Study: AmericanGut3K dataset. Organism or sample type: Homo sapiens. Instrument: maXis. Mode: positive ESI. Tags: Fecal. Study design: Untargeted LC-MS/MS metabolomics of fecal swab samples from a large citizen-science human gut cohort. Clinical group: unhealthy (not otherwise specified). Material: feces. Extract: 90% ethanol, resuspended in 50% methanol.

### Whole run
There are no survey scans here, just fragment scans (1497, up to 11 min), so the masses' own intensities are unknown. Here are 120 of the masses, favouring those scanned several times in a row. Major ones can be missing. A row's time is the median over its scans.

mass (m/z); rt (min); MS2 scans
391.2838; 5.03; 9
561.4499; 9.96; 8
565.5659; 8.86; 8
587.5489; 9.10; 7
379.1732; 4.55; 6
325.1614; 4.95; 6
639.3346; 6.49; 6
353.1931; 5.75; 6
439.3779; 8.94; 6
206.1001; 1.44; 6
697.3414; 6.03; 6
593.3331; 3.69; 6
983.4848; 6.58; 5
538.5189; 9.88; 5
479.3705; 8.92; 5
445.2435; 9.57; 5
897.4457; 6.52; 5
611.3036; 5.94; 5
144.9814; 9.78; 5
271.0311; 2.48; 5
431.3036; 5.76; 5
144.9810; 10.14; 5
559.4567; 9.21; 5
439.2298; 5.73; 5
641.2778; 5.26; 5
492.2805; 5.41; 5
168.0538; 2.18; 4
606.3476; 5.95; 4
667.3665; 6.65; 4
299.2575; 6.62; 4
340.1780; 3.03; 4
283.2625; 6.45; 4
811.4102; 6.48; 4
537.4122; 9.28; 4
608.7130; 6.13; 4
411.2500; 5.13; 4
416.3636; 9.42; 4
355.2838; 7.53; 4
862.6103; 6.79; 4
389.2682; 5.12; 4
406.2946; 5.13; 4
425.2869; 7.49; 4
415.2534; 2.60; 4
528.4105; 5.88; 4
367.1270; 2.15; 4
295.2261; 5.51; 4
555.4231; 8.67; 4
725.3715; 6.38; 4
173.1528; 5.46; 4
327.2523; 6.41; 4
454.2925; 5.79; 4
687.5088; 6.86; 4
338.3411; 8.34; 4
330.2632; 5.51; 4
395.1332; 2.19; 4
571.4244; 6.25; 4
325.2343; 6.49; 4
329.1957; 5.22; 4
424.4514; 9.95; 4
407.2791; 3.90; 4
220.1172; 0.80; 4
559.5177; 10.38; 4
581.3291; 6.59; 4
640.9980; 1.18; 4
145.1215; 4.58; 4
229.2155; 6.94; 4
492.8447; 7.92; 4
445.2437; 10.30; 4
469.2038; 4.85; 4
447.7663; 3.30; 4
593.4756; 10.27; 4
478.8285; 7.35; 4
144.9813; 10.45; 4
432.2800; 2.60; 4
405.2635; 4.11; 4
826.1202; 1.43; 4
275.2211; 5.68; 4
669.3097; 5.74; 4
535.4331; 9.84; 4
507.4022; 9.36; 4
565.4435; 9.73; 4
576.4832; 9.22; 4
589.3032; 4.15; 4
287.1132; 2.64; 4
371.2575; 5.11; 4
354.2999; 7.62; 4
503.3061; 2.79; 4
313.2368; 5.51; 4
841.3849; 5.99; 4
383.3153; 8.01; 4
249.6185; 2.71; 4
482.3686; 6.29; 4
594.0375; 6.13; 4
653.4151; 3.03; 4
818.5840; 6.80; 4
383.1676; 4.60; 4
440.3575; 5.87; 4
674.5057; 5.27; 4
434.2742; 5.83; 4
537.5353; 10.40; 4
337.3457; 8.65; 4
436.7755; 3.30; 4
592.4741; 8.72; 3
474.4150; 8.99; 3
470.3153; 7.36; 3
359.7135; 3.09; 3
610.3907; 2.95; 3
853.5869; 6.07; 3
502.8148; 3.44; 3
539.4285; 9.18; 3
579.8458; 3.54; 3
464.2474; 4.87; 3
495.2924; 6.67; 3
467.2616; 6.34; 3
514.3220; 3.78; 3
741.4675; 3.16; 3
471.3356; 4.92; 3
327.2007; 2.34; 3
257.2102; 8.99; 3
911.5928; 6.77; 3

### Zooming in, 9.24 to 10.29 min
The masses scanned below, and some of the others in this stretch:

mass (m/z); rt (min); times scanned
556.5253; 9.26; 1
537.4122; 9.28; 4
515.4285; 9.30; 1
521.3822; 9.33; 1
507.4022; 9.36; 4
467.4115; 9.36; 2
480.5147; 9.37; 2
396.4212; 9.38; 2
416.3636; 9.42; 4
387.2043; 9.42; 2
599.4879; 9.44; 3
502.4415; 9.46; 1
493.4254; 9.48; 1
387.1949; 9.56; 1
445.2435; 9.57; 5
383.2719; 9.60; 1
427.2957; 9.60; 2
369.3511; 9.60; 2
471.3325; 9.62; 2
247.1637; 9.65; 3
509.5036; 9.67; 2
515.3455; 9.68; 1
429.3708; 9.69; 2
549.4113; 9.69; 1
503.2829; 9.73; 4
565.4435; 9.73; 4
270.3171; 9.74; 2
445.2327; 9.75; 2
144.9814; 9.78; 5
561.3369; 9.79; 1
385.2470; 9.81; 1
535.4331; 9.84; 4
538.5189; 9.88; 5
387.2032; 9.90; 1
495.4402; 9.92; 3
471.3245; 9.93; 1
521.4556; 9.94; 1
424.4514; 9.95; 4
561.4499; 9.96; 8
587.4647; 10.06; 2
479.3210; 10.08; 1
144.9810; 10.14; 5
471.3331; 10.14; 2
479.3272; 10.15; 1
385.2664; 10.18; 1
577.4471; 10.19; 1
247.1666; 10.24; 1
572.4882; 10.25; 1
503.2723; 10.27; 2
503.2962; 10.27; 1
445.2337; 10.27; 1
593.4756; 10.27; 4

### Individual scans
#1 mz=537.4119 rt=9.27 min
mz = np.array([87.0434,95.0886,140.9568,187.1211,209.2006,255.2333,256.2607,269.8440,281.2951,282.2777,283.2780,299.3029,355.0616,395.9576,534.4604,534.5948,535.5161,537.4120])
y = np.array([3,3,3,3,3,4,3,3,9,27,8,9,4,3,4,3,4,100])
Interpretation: Best ion formula, uncertain: C30H58NaO6+. Another ion of the same compound would help confirm this.

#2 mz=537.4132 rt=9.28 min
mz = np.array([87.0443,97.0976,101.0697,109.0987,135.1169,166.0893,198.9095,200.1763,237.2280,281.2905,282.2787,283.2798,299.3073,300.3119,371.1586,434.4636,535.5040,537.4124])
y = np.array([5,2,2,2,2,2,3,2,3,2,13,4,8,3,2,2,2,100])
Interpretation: Best ion formula, uncertain: C30H58NaO6+. Another ion of the same compound would help confirm this.

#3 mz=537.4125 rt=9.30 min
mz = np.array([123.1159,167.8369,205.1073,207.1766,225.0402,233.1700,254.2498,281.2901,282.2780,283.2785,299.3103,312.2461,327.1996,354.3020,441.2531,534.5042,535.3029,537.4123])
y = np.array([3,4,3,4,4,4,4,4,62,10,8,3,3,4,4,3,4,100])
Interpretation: Best ion formula, uncertain: C30H58NaO6+. Another ion of the same compound would help confirm this.

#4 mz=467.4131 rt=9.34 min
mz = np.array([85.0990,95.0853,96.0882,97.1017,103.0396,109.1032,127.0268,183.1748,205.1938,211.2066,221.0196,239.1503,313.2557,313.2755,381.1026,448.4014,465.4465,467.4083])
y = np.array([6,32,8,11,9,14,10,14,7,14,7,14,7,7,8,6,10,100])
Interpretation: By mass alone: 103.0396 C4H7O3+, 97.1017 C7H13+, 95.0853 C7H11+.

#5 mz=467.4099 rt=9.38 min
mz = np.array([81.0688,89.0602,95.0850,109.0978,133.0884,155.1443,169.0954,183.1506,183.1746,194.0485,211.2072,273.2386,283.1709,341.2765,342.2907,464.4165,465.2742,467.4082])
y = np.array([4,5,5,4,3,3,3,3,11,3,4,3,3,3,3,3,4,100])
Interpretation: Best ion formula, uncertain: C29H55O4+.

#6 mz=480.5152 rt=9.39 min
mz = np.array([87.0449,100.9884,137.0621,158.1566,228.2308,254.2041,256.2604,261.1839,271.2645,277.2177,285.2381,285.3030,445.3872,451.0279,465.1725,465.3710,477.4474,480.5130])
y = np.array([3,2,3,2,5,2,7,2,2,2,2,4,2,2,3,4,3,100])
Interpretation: Best ion formula, uncertain: C32H66NO+. A better scan would help confirm this.

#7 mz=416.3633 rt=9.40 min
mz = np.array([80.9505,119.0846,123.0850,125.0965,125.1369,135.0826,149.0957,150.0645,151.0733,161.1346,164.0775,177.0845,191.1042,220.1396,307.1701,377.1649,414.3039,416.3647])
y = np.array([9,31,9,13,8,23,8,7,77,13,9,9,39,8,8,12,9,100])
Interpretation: By mass alone: 125.0965 C8H13O+, 119.0846 C9H11+. Candidate ion formulas, none certain: C26H46N3O+, score 0.21.

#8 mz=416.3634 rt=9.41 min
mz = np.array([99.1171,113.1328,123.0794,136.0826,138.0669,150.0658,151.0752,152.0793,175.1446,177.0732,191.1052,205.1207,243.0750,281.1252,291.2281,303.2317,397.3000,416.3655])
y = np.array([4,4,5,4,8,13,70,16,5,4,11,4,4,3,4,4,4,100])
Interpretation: By mass alone: 113.1328 C8H17+, 99.1171 C7H15+.

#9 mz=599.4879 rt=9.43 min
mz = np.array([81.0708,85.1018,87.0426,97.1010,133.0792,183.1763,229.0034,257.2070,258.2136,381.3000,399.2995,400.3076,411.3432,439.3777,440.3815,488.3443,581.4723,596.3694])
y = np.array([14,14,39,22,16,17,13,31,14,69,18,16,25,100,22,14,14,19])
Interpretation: By mass alone: 97.1010 C7H13+, 85.1018 C6H13+.

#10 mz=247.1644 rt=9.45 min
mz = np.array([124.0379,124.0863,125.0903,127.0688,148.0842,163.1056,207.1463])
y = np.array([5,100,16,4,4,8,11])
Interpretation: Best ion formula, uncertain: C11H23N2O4+. A better scan would help confirm this. Some main peaks are unassigned, so the spectrum may be mixed.

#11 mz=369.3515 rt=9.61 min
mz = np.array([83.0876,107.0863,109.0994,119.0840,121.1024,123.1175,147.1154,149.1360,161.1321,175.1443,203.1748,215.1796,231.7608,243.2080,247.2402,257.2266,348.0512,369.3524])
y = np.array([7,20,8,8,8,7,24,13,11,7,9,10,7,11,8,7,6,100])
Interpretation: Composition C27H45+; not identified further. A better scan would help confirm this.

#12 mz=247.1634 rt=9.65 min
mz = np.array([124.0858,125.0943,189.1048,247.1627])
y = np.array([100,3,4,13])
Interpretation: Best ion formula, uncertain: C11H23N2O4+. A better scan would help confirm this. Some main peaks are unassigned, so the spectrum may be mixed.

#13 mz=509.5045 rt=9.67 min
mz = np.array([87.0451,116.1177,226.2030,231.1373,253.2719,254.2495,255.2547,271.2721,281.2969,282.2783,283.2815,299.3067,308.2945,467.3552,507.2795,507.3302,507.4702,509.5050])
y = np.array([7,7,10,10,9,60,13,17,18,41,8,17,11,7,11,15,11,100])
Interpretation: Best ion formula, uncertain: C32H65N2O2+. A better scan would help confirm this.

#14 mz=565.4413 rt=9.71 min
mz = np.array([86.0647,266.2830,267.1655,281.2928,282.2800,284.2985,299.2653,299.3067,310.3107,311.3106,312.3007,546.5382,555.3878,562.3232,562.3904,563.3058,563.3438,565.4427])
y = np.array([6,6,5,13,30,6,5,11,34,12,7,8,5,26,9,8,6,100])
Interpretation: Best ion formula, uncertain: C32H62NaO6+. Another ion of the same compound would help confirm this.

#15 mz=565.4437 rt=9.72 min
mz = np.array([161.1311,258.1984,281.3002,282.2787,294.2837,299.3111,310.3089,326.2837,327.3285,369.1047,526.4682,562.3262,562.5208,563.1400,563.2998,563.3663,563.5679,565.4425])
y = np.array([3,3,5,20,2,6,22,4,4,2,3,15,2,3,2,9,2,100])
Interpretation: Best ion formula, uncertain: C32H62NaO6+. Another ion of the same compound would help confirm this.

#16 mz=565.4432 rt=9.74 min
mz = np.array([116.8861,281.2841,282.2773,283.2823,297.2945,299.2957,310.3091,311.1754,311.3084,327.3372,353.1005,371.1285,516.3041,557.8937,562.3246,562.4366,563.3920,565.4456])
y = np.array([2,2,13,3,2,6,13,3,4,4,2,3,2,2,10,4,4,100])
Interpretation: Best ion formula, uncertain: C32H62NaO6+. Another ion of the same compound would help confirm this.

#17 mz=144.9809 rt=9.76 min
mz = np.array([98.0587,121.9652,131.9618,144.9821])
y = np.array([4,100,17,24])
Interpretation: Best ion formula, uncertain: C2H7ClO3P+. A better scan would help confirm this. Some main peaks are unassigned, so the spectrum may be mixed.

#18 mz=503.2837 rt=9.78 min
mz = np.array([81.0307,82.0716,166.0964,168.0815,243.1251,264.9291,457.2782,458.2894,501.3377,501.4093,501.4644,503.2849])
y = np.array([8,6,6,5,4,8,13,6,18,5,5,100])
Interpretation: Neutral losses: CH2O2 to 457.2782. By mass alone: 166.0964 C8H12N3O+.

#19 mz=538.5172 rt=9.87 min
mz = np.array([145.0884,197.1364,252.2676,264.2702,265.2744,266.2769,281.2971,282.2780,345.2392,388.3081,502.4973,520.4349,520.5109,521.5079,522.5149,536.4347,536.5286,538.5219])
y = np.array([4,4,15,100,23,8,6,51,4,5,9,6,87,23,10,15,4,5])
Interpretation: Lipid: Cer 18:1;O2/16:0 (C34H67NO3, [M+H]+).
Peak formulas, by exact mass:
  538.5219 = C34H68NO3+ precursor
  520.5109 = C34H66NO2+ loss of H2O
  502.4973 = C34H64NO+ loss of 2 H2O
  282.2780 = C18H36NO+
  252.2676 = C17H34N+

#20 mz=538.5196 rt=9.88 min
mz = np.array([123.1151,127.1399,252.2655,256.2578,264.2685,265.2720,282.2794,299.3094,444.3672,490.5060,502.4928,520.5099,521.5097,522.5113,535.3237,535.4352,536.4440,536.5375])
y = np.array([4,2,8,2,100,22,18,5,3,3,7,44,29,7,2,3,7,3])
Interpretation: [M+H]+ of Cer 18:1;O2/16:0, C34H67NO3 (rule-based lipid annotation). Double-bond positions are not determined.
Peak formulas, by exact mass:
  520.5099 = C34H66NO2+ loss of H2O
  282.2794 = C18H36NO+
  264.2685 = C18H34N+

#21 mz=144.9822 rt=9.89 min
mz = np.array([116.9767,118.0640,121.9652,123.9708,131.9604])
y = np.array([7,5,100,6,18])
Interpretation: Reads as inorganic or metal-containing ion. Confidence 0.80.

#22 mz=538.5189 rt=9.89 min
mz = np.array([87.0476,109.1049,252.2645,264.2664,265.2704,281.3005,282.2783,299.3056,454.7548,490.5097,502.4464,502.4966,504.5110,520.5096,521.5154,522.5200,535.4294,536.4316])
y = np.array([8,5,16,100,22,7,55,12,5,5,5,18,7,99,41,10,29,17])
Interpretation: Level 3: Cer 18:1;O2/16:0 | C34H67NO3 | [M+H]+.
Peak formulas, by exact mass:
  520.5096 = C34H66NO2+ loss of H2O
  502.4966 = C34H64NO+ loss of 2 H2O
  282.2783 = C18H36NO+
  264.2664 = C18H34N+

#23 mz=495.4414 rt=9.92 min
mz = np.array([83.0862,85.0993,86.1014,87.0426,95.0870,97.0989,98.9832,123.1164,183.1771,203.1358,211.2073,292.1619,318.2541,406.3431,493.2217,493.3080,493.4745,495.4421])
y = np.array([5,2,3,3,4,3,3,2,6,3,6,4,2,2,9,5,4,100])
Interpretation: By mass alone: 123.1164 C9H15+, 83.0862 C6H11+.

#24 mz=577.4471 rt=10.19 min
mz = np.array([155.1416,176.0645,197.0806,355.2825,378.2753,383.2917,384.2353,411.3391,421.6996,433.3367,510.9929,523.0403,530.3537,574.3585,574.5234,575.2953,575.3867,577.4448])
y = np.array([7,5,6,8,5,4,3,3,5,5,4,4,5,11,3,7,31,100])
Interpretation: Best ion formula, uncertain: C33H62NaO6+. Another ion of the same compound would help confirm this.

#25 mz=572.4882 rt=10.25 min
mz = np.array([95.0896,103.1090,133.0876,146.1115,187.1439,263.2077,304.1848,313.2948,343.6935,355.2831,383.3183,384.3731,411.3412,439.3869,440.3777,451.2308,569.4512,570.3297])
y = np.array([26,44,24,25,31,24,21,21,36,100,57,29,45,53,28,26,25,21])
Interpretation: Composition C33H66NO6+; not identified further. Some main peaks are unassigned, so the spectrum may be mixed.

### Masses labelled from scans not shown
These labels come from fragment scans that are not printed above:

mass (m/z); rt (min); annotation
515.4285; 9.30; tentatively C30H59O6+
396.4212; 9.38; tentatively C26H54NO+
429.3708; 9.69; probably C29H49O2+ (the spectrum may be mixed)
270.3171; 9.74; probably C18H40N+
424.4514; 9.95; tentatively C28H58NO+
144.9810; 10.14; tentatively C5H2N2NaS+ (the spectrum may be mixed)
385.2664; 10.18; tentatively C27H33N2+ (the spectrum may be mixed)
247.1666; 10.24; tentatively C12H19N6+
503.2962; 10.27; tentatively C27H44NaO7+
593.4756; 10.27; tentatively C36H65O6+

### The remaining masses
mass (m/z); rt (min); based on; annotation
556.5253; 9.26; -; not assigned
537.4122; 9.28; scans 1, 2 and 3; tentatively C30H58NaO6+
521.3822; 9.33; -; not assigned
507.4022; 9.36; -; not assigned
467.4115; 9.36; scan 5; tentatively C29H55O4+
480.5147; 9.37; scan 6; tentatively C32H66NO+
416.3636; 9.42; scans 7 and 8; not assigned
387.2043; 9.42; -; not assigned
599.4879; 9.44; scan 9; not assigned
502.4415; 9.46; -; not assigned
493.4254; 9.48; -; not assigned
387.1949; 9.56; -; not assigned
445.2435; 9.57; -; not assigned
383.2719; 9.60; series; probably a PEG-type polymer or detergent, in a series with steps of C2H4O
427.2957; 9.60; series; probably a PEG-type polymer or detergent, in a series with steps of C2H4O
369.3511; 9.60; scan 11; probably C27H45+
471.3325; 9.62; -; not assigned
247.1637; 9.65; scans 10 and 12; tentatively C11H23N2O4+ (the spectrum may be mixed)
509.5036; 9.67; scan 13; tentatively C32H65N2O2+
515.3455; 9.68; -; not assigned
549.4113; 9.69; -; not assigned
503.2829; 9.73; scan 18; not assigned
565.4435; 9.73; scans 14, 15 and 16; tentatively C32H62NaO6+
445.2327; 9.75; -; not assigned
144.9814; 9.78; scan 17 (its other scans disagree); tentatively C2H7ClO3P+ (the spectrum may be mixed)
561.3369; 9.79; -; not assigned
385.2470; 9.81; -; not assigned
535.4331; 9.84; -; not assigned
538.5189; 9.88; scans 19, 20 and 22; Cer 18:1;O2/16:0, C34H67NO3 [M+H]+
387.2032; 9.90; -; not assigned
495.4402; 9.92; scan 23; not assigned
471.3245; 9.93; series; probably a PEG-type polymer or detergent, in a series with steps of C2H4O
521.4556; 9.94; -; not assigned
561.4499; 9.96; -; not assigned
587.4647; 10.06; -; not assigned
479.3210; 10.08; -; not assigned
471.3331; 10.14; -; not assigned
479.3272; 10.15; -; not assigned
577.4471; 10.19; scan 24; tentatively C33H62NaO6+
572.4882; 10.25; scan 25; probably C33H66NO6+ (the spectrum may be mixed)
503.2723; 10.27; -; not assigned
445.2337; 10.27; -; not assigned